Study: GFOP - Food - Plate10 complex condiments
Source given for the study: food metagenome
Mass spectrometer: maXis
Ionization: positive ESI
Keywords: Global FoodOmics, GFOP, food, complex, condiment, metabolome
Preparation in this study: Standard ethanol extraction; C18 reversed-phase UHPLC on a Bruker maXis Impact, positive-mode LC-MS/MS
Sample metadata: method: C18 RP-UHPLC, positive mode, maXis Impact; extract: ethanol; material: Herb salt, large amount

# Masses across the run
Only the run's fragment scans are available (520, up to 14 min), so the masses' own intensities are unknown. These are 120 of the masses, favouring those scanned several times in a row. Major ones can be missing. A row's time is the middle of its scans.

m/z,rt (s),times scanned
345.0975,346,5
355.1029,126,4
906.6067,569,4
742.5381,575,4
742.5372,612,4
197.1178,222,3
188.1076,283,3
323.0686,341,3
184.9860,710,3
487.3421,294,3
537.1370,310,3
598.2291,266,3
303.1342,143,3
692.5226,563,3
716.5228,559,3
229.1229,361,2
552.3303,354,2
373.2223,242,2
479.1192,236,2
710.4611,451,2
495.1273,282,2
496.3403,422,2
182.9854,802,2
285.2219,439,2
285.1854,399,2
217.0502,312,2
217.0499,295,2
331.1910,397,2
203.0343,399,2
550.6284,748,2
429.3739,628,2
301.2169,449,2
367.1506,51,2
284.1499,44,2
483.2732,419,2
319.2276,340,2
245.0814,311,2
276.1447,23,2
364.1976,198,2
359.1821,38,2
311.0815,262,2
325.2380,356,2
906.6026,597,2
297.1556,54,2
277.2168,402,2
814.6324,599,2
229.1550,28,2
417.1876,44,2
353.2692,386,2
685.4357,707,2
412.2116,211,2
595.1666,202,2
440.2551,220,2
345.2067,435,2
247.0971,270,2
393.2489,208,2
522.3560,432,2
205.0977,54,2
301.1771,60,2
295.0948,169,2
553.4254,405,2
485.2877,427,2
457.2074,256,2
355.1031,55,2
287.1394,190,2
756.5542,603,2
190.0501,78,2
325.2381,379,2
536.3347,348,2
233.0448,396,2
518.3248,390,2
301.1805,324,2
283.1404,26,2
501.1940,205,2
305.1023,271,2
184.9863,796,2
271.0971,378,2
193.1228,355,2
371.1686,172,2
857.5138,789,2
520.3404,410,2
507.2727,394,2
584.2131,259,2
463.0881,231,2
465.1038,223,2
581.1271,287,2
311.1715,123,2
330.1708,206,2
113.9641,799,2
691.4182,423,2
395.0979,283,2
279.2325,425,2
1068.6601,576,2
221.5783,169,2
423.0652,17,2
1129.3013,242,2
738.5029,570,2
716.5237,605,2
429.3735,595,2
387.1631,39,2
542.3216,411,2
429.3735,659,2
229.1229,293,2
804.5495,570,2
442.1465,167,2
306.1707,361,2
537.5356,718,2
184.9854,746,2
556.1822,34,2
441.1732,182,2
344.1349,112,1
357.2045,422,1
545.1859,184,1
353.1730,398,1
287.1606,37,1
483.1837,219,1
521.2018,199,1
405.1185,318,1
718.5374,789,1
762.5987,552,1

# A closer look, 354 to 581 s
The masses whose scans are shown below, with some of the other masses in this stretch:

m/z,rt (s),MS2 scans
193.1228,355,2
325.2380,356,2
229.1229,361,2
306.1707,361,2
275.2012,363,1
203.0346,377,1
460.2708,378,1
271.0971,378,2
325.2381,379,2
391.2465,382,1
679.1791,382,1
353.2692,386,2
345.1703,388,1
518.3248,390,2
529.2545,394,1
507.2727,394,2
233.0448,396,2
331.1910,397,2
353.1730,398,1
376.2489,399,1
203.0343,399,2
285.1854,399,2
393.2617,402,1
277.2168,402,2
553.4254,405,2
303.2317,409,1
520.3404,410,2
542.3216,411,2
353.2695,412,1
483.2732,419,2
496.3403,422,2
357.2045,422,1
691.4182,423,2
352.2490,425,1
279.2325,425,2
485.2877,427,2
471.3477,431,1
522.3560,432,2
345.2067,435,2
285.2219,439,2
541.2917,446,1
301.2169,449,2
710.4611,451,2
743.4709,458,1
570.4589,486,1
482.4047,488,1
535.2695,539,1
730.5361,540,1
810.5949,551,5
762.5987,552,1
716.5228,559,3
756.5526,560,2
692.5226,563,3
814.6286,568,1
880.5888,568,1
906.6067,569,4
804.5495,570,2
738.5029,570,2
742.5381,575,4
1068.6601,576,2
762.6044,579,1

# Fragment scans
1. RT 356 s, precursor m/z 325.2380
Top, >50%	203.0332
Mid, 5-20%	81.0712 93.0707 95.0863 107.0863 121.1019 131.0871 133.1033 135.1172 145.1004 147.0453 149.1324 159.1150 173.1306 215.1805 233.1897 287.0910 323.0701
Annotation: Best ion formula, uncertain: C19H33O4+. Some main peaks are unassigned, so the spectrum may be mixed.

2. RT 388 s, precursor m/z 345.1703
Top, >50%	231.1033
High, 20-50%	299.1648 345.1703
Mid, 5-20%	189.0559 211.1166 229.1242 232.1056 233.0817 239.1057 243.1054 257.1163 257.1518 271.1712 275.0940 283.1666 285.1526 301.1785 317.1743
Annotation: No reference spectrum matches. Formula: undetermined. Precursor loses CH2O2 to 299.1648, C2H2O3 to 271.1712.

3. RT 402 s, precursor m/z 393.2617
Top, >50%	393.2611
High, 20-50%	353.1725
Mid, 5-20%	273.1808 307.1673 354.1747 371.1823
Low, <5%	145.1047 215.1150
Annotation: Best ion formula, uncertain: C21H38NaO5+. Another ion of the same compound would help confirm this.

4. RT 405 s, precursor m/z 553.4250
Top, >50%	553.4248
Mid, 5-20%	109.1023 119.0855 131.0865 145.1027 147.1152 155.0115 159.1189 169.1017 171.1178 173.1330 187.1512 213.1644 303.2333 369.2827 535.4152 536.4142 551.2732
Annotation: Best ion formula, uncertain: C36H57O4+.
Peak formulas, by exact mass:
- m/z 109.1023 C8H13+
- m/z 119.0855 C9H11+
- m/z 131.0865 C10H11+
- m/z 169.1017 C13H13+
- m/z 171.1178 C13H15+
- m/z 173.1330 C13H17+
- m/z 213.1644 C16H21+
- m/z 303.2333 C20H31O2+
- m/z 535.4152 C36H55O3+
- m/z 553.4248 precursor

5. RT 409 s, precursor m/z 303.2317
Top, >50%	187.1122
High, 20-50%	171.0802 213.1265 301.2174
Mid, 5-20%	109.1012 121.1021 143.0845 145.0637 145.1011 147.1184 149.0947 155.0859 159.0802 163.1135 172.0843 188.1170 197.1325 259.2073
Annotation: Best ion formula, uncertain: C20H31O2+.

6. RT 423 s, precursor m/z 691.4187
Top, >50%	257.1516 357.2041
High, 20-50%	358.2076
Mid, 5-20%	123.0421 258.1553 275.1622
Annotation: Best ion formula, uncertain: C40H60NaO8+. Likely class: Prenol lipids.
Peak formulas, by exact mass:
- m/z 123.0421 C5H8NaO2+
- m/z 257.1516 C15H22NaO2+
- m/z 275.1622 C15H24NaO3+
- m/z 357.2041 C20H30NaO4+

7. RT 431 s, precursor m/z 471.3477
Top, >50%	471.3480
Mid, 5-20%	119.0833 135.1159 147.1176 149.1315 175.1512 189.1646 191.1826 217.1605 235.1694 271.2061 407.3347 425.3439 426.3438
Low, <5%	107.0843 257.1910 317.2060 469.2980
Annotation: Best ion formula, uncertain: C30H47O4+. The call may need more than this one scan.

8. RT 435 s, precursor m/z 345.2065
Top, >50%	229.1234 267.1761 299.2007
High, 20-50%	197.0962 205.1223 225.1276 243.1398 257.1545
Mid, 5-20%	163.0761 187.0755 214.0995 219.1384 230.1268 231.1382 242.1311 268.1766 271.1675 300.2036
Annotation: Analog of carnosol (CC(C)c1cc2c(c(O)c1O)C13CCCC(C)(C)C1CC2OC3=O); mass difference +14.0157, +CH2. Likely C21H28O4, observed as [M+H]+. Reads as one more CH2 (methylated form or homolog). The formula is firmer than the structure.
Peak formulas, by exact mass:
- m/z 163.0761 C10H11O2+
- m/z 187.0755 C12H11O2+
- m/z 197.0962 C14H13O+
- m/z 205.1223 C13H17O2+
- m/z 219.1384 C14H19O2+
- m/z 225.1276 C16H17O+
- m/z 229.1234 C15H17O2+
- m/z 231.1382 C15H19O2+
- m/z 242.1311 C16H18O2+•
- m/z 243.1398 C16H19O2+
- m/z 257.1545 C17H21O2+
- m/z 267.1761 C19H23O+
- m/z 299.2007 C20H27O2+

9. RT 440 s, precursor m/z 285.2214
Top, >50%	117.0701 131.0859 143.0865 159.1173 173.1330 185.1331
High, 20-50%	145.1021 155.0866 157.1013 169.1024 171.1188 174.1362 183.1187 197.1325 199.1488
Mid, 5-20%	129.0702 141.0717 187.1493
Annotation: Ion C20H29O+, likely [M+H]+ of C20H28O; structure open. Likely class: Prenol lipids.
Peak formulas, by exact mass:
- m/z 117.0701 C9H9+
- m/z 129.0702 C10H9+
- m/z 131.0859 C10H11+
- m/z 143.0865 C11H11+
- m/z 145.1021 C11H13+
- m/z 155.0866 C12H11+
- m/z 157.1013 C12H13+
- m/z 159.1173 C12H15+
- m/z 169.1024 C13H13+
- m/z 173.1330 C13H17+
- m/z 185.1331 C14H17+
- m/z 187.1493 C14H19+
- m/z 197.1325 C15H17+
- m/z 199.1488 C15H19+
Ranked candidates:
- Dehydroabietal, CC(C)c1ccc2c(c1)CCC1C(C)(C=O)CCCC21C as [M+H]+, p=0.42
- 7alpha-hydroxydehydroabietinol, CC(C)c1ccc2c(c1)C(O)CC1C(C)(CO)CCCC21C as [M+H-H2O]+, p=0.17
- CC(C)c1ccc2c(c1)CCC1C2(C)CCC(O)C12CC2 as [M+H]+, p=0.08
- CC(C)c1ccc2c(c1)CCC1C(C)(C)C(=O)CCC21C as [M+H]+, p=0.06
- none of these, p=0.27

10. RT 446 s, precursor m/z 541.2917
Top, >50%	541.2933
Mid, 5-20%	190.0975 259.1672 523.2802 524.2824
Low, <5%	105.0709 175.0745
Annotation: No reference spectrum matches. Formula: undetermined. Precursor loses H2O to 523.2802. Fragments with one fitting formula: 105.0709 C8H9+.

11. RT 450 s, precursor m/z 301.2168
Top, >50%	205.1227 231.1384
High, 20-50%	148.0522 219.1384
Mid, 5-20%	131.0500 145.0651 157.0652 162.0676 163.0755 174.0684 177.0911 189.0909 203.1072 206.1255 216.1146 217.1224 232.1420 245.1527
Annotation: The ion is C20H29O2+.
Peak formulas, by exact mass:
- m/z 131.0500 C9H7O+
- m/z 145.0651 C10H9O+
- m/z 148.0522 C9H8O2+•
- m/z 157.0652 C11H9O+
- m/z 163.0755 C10H11O2+
- m/z 177.0911 C11H13O2+
- m/z 189.0909 C12H13O2+
- m/z 203.1072 C13H15O2+
- m/z 205.1227 C13H17O2+
- m/z 217.1224 C14H17O2+
- m/z 219.1384 C14H19O2+
- m/z 231.1384 C15H19O2+
Ranked candidates for C20H28O2 [M+H]+:
- C=C(C)c1cc2c(c(OC)c1O)C1(C)CCCC(C)(C)C1C2, p=0.09
- COc1c(C(C)C)cc2c(c1O)C1=C(CC2)C(C)(C)CCC1 (in silico), p=0.03
- none of these, p=0.88

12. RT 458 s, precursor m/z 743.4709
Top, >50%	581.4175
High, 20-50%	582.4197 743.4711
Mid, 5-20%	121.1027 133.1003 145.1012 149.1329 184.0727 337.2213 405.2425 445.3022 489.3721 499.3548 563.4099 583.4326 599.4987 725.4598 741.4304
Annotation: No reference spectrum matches. Formula: undetermined. Precursor loses C6H10O5 to 581.4175, C6H12O6 to 563.4099. Fragments with one fitting formula: 149.1329 C11H17+, 145.1012 C11H13+.

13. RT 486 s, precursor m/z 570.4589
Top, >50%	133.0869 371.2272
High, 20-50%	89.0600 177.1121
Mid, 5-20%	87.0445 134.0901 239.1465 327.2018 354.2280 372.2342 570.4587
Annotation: Ion C29H64NO9+, likely [M+NH4]+ of C29H60O9; structure open. Likely class: Organooxygen compounds.
Peak formulas, by exact mass:
- m/z 87.0445 C4H7O2+
- m/z 89.0600 C4H9O2+
- m/z 133.0869 C6H13O3+
- m/z 177.1121 C8H17O4+
- m/z 327.2018 C14H31O8+
- m/z 371.2272 C16H35O9+
- m/z 570.4587 precursor
Ranked candidates for C29H60O9 [M+NH4]+:
- CCCCCCCCCCCC(C)OCCOCCOCCOCCOCCOCCOCCOCCO, p=0.26
- CCCCCCCCCCCCCOCCOCCOCCOCCOCCOCCOCCOCCO, p=0.14
- CCCCCCCCCCC(CC)OCCOCCOCCOCCOCCOCCOCCOCCO (in silico), p=0.04
- CCCCCCC(CCCCCC)OCCOCCOCCOCCOCCOCCOCCOCCO (in silico), p=0.03
- none of these, p=0.53

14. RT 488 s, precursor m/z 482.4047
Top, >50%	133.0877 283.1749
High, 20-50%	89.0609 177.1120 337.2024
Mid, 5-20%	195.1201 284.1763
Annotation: The ion is C25H56NO7+. This scan alone may not settle the call.

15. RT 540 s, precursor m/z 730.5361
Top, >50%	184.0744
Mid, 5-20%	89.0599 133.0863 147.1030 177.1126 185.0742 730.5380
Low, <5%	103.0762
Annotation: phosphatidylcholine; PC 32:2; C40H76NO8P; [M+H]+.
Peak formulas, by exact mass:
- m/z 103.0762 C5H11O2+
- m/z 147.1030 C7H15O3+
- m/z 184.0744 C5H15NO4P+
- m/z 730.5380 precursor

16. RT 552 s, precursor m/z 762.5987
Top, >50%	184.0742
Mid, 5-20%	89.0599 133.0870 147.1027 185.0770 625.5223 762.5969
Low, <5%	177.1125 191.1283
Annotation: PC 34:0, C42H84NO8P, [M+H]+; phosphatidylcholine by its class-specific fragments. Only the total of carbons and double bonds is known.
Peak formulas, by exact mass:
- m/z 147.1027 C7H15O3+
- m/z 184.0742 C5H15NO4P+
- m/z 191.1283 C9H19O4+
- m/z 625.5223 C41H69O4+
- m/z 762.5969 precursor

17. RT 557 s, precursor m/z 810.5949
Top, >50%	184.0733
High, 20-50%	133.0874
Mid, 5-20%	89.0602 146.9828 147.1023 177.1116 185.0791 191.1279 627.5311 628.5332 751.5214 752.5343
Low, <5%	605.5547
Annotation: The ion is C44H86NNaO8P+. Likely class: Glycerophospholipids.
Peak formulas, by exact mass:
- m/z 146.9828 C2H5NaO4P+
- m/z 147.1023 C7H15O3+
- m/z 191.1279 C9H19O4+

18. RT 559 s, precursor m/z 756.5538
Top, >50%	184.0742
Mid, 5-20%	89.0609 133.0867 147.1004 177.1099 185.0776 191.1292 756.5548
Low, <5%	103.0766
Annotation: Level 3: PC 34:3 | C42H78NO8P | [M+H]+. Only the total of carbons and double bonds is known.
Peak formulas, by exact mass:
- m/z 103.0766 C5H11O2+
- m/z 184.0742 C5H15NO4P+
- m/z 191.1292 C9H19O4+
- m/z 756.5548 precursor

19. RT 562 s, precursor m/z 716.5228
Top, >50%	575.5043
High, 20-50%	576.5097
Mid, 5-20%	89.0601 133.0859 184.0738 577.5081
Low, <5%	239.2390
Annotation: The ion is C39H75NO8P+.
Peak formulas, by exact mass:
- m/z 184.0738 C5H15NO4P+
- m/z 575.5043 C37H67O4+

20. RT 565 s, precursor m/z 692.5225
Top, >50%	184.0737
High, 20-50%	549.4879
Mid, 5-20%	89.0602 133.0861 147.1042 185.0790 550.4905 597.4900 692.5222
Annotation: PC 29:0, C37H74NO8P, [M+H]+; phosphatidylcholine by its class-specific fragments.
Peak formulas, by exact mass:
- m/z 184.0737 C5H15NO4P+
- m/z 549.4879 C35H65O4+
- m/z 692.5222 precursor

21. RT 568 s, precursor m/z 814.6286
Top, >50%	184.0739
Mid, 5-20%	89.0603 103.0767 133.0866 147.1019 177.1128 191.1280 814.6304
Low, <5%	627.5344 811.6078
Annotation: Ion C46H89NO8P+, likely [M+H]+ of C46H88NO8P; structure open.
Peak formulas, by exact mass:
- m/z 147.1019 C7H15O3+
- m/z 184.0739 C5H15NO4P+
- m/z 191.1280 C9H19O4+
- m/z 814.6304 precursor

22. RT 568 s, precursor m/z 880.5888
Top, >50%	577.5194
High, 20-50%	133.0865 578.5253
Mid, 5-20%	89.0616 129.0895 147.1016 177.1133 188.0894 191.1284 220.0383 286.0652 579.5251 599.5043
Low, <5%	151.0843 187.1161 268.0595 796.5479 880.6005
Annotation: Best ion formula, uncertain: C45H87NO13P+. The call may need more than this one scan.
Peak formulas, by exact mass:
- m/z 147.1016 C7H15O3+
- m/z 191.1284 C9H19O4+
- m/z 220.0383 C7H11NO5P+
- m/z 268.0595 C8H15NO7P+
- m/z 577.5194 C37H69O4+
- m/z 880.6005 precursor

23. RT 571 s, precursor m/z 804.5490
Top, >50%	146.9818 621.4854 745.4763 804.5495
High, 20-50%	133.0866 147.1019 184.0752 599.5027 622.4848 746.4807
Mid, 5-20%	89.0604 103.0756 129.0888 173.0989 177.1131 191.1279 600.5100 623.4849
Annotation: Best ion formula, uncertain: C44H80NNaO8P+.
Peak formulas, by exact mass:
- m/z 103.0756 C5H11O2+
- m/z 146.9818 C2H5NaO4P+
- m/z 147.1019 C7H15O3+
- m/z 191.1279 C9H19O4+
- m/z 600.5100 C33H72NNaO4P+
- m/z 804.5495 precursor

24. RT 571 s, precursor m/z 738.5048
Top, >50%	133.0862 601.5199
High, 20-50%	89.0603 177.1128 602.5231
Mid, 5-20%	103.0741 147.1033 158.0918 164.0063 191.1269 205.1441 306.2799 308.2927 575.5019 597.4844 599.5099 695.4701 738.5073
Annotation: Ion C39H74NNaO8P+, likely [M+Na]+ of C39H74NO8P; structure open. Likely class: Glycerophospholipids. This scan alone may not settle the call.
Peak formulas, by exact mass:
- m/z 205.1441 C10H21O4+
- m/z 306.2799 C20H36NO+
- m/z 308.2927 C18H39NNaO+
- m/z 575.5019 C35H68NaO4+
- m/z 597.4844 C37H66NaO4+
- m/z 601.5199 C37H70NaO4+
- m/z 738.5073 precursor

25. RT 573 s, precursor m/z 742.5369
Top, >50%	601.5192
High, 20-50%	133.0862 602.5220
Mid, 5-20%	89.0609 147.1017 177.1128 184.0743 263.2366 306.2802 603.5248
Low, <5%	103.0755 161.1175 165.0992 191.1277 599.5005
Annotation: The ion is C41H77NO8P+. Likely class: Glycerophospholipids.
Peak formulas, by exact mass:
- m/z 103.0755 C5H11O2+
- m/z 147.1017 C7H15O3+
- m/z 161.1175 C8H17O3+
- m/z 184.0743 C5H15NO4P+
- m/z 191.1277 C9H19O4+
- m/z 263.2366 C18H31O+
- m/z 306.2802 C20H36NO+
- m/z 601.5192 C39H69O4+

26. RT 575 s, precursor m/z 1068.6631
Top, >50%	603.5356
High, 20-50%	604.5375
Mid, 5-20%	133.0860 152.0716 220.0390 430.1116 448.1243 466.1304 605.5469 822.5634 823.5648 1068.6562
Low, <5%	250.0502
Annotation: Ion C53H99NO18P+, likely [M+H]+ of C53H98NO18P; structure open.
Peak formulas, by exact mass:
- m/z 133.0860 C6H13O3+
- m/z 152.0716 C8H10NO2+
- m/z 250.0502 C15H8NO3+
- m/z 430.1116 C14H25NO12P+
- m/z 466.1304 C28H20NO6+
- m/z 603.5356 C39H71O4+
- m/z 1068.6562 precursor
Ranked candidates for C53H98NO18P [M+H]+:
- CCCCCCCCC=CCCCCCCCC(=O)OCC(COP(=O)(O)OCCNCC1(O)OCC(O)C(OC2OC(CO)C(O)C(O)C2O)C1O)OC(=O)CCCCCCCC=CCCCCCCCC (in silico), p=0.13
- none of these, p=0.87

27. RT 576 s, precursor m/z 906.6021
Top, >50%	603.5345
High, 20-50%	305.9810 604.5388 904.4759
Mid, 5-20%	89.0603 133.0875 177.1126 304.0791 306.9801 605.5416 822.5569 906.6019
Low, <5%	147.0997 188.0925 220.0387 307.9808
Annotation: Ion C47H89NO13P+, likely [M+H]+ of C47H88NO13P; structure open.
Peak formulas, by exact mass:
- m/z 188.0925 C8H14NO4+
- m/z 304.0791 C8H19NO9P+
- m/z 603.5345 C39H71O4+
- m/z 906.6019 precursor
Ranked candidates for C47H88NO13P [M+H]+:
- CCCCCC=CCC=CCCCCCCCC(=O)OC(COC(=O)CCCCCCCCCCCCCCCCC)COP(=O)(O)OCCNCC1(O)OCC(O)C(O)C1O, p=0.46
- none of these, p=0.54

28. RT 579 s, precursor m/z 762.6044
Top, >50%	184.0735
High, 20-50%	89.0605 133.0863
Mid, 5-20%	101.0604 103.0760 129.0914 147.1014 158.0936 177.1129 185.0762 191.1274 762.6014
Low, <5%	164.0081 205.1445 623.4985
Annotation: PC 34:0, C42H84NO8P, [M+H]+; phosphatidylcholine by its class-specific fragments.
Peak formulas, by exact mass:
- m/z 101.0604 C5H9O2+
- m/z 103.0760 C5H11O2+
- m/z 129.0914 C7H13O2+
- m/z 147.1014 C7H15O3+
- m/z 184.0735 C5H15NO4P+
- m/z 191.1274 C9H19O4+
- m/z 205.1445 C10H21O4+
- m/z 762.6014 precursor

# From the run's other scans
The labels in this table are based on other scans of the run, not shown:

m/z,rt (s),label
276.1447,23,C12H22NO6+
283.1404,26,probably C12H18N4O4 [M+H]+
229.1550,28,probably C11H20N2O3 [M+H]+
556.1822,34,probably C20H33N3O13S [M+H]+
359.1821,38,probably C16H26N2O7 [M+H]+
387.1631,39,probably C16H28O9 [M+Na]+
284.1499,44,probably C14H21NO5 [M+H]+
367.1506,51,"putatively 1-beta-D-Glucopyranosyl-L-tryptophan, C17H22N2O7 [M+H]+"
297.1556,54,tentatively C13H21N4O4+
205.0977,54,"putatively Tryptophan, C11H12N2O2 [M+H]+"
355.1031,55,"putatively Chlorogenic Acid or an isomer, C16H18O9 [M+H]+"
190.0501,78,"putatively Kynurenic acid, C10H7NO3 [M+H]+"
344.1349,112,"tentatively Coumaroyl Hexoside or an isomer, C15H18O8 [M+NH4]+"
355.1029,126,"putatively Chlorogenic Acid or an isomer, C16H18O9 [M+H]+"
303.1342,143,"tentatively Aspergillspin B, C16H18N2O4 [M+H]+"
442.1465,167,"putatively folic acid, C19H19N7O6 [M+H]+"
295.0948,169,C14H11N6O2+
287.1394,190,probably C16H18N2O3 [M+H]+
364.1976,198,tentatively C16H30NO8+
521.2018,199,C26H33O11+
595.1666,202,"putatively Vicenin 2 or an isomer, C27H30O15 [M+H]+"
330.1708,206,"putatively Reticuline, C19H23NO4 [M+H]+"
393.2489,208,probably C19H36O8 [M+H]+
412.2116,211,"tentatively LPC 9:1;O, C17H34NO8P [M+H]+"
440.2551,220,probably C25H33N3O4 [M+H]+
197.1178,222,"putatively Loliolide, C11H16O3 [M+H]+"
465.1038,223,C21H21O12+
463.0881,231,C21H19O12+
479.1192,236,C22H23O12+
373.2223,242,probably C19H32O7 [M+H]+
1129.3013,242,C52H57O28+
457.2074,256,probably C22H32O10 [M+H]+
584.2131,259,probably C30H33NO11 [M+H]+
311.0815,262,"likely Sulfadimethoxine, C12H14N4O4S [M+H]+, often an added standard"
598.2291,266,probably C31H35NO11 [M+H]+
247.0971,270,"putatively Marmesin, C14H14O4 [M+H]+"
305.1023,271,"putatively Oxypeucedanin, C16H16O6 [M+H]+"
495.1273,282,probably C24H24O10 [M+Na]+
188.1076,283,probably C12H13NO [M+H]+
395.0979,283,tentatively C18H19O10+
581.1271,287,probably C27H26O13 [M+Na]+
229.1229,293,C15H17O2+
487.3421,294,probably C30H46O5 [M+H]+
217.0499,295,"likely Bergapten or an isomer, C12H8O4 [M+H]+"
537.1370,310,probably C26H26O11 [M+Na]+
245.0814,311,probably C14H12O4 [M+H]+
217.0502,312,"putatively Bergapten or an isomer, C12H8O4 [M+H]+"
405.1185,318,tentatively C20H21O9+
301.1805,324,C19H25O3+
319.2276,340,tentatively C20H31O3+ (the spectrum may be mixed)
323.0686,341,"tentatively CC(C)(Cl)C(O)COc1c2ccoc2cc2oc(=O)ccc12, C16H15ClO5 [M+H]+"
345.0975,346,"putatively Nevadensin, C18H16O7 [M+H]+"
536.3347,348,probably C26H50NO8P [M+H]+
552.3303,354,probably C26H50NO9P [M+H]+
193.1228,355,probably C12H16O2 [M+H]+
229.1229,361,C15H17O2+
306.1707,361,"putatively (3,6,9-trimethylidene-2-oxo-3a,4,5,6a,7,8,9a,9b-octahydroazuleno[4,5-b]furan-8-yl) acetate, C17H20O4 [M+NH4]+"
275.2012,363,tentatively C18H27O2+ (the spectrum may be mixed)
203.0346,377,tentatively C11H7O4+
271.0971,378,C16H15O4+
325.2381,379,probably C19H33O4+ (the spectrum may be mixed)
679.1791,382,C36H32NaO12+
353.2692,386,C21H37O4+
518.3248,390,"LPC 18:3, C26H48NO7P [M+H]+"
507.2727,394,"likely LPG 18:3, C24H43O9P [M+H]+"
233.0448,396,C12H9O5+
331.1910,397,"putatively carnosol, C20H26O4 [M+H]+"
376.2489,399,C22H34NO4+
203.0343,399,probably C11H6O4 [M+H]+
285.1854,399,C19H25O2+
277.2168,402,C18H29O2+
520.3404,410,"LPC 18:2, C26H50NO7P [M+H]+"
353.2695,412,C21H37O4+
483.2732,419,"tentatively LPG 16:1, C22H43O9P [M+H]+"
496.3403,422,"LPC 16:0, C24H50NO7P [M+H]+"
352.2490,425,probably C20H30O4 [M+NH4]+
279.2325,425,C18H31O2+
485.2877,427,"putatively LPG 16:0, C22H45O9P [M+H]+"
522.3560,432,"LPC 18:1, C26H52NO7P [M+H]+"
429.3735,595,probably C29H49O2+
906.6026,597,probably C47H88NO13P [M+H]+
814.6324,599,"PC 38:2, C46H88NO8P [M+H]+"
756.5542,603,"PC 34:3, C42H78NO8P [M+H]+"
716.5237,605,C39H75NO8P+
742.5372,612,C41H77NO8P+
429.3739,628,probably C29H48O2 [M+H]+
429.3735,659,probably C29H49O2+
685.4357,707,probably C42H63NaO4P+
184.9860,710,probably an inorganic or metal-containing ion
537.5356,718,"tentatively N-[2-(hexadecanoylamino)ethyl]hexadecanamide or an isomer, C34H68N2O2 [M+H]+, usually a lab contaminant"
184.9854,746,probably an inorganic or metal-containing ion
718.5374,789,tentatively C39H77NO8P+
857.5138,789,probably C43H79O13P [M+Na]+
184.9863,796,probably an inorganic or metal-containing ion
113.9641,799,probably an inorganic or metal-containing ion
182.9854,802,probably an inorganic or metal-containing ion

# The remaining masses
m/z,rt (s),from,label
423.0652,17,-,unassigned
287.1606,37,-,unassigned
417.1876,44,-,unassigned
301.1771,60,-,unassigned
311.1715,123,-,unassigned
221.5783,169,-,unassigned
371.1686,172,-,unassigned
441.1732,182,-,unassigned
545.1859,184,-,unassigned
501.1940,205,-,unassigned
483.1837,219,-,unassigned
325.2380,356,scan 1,tentatively C19H33O4+ (the spectrum may be mixed)
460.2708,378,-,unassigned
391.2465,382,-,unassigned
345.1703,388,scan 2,unassigned
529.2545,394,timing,probably [M+Na]+ of the molecule that gives 507.2727 (likely LPG 18:3)
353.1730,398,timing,probably [M+Na]+ of the molecule that gives 331.1910 (putatively carnosol)
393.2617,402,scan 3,tentatively C21H38NaO5+
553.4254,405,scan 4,tentatively C36H57O4+
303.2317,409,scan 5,tentatively C20H31O2+
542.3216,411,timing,probably [M+Na]+ of the molecule that gives 520.3404 (LPC 18:2)
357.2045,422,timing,probably [M+Na]+ of the molecule that gives 352.2490 (C20H30O4)
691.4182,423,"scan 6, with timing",probably [2M+Na]+ of the molecule that gives 352.2490 (C20H30O4)
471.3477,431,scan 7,tentatively C30H47O4+
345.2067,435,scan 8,probably C21H28O4 [M+H]+
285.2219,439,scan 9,probably C20H28O [M+H]+
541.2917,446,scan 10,unassigned
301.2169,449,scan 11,C20H29O2+
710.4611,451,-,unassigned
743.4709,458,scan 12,unassigned
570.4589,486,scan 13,probably C29H60O9 [M+NH4]+
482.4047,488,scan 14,probably C25H56NO7+
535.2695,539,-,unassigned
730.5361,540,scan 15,"PC 32:2, C40H76NO8P [M+H]+"
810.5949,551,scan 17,C44H86NNaO8P+
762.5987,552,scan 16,"PC 34:0, C42H84NO8P [M+H]+"
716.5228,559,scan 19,C39H75NO8P+
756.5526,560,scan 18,"PC 34:3, C42H78NO8P [M+H]+"
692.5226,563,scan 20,"PC 29:0, C37H74NO8P [M+H]+"
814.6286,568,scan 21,probably C46H88NO8P [M+H]+
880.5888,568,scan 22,tentatively C45H87NO13P+
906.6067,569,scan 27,probably C47H88NO13P [M+H]+
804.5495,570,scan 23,tentatively C44H80NNaO8P+
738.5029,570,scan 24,probably C39H74NO8P [M+Na]+
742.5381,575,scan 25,C41H77NO8P+
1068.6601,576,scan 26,probably C53H98NO18P [M+H]+
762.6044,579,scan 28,"PC 34:0, C42H84NO8P [M+H]+"
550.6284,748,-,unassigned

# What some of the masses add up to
- At 394 s, 2 masses probably come from one molecule, likely LPG 18:3 (C24H43O9P): 507.2727 [M+H]+ and 529.2545 [M+Na]+.
- At 397 s, 2 masses probably come from one molecule, putatively carnosol (C20H26O4): 331.1910 [M+H]+ and 353.1730 [M+Na]+.
- At 410 s, 2 masses probably come from one molecule, LPC 18:2 (C26H50NO7P): 520.3404 [M+H]+ and 542.3216 [M+Na]+.
- At 425 s, 3 masses probably come from one molecule, C20H30O4: 352.2490 [M+NH4]+, 357.2045 [M+Na]+ and 691.4182 [2M+Na]+.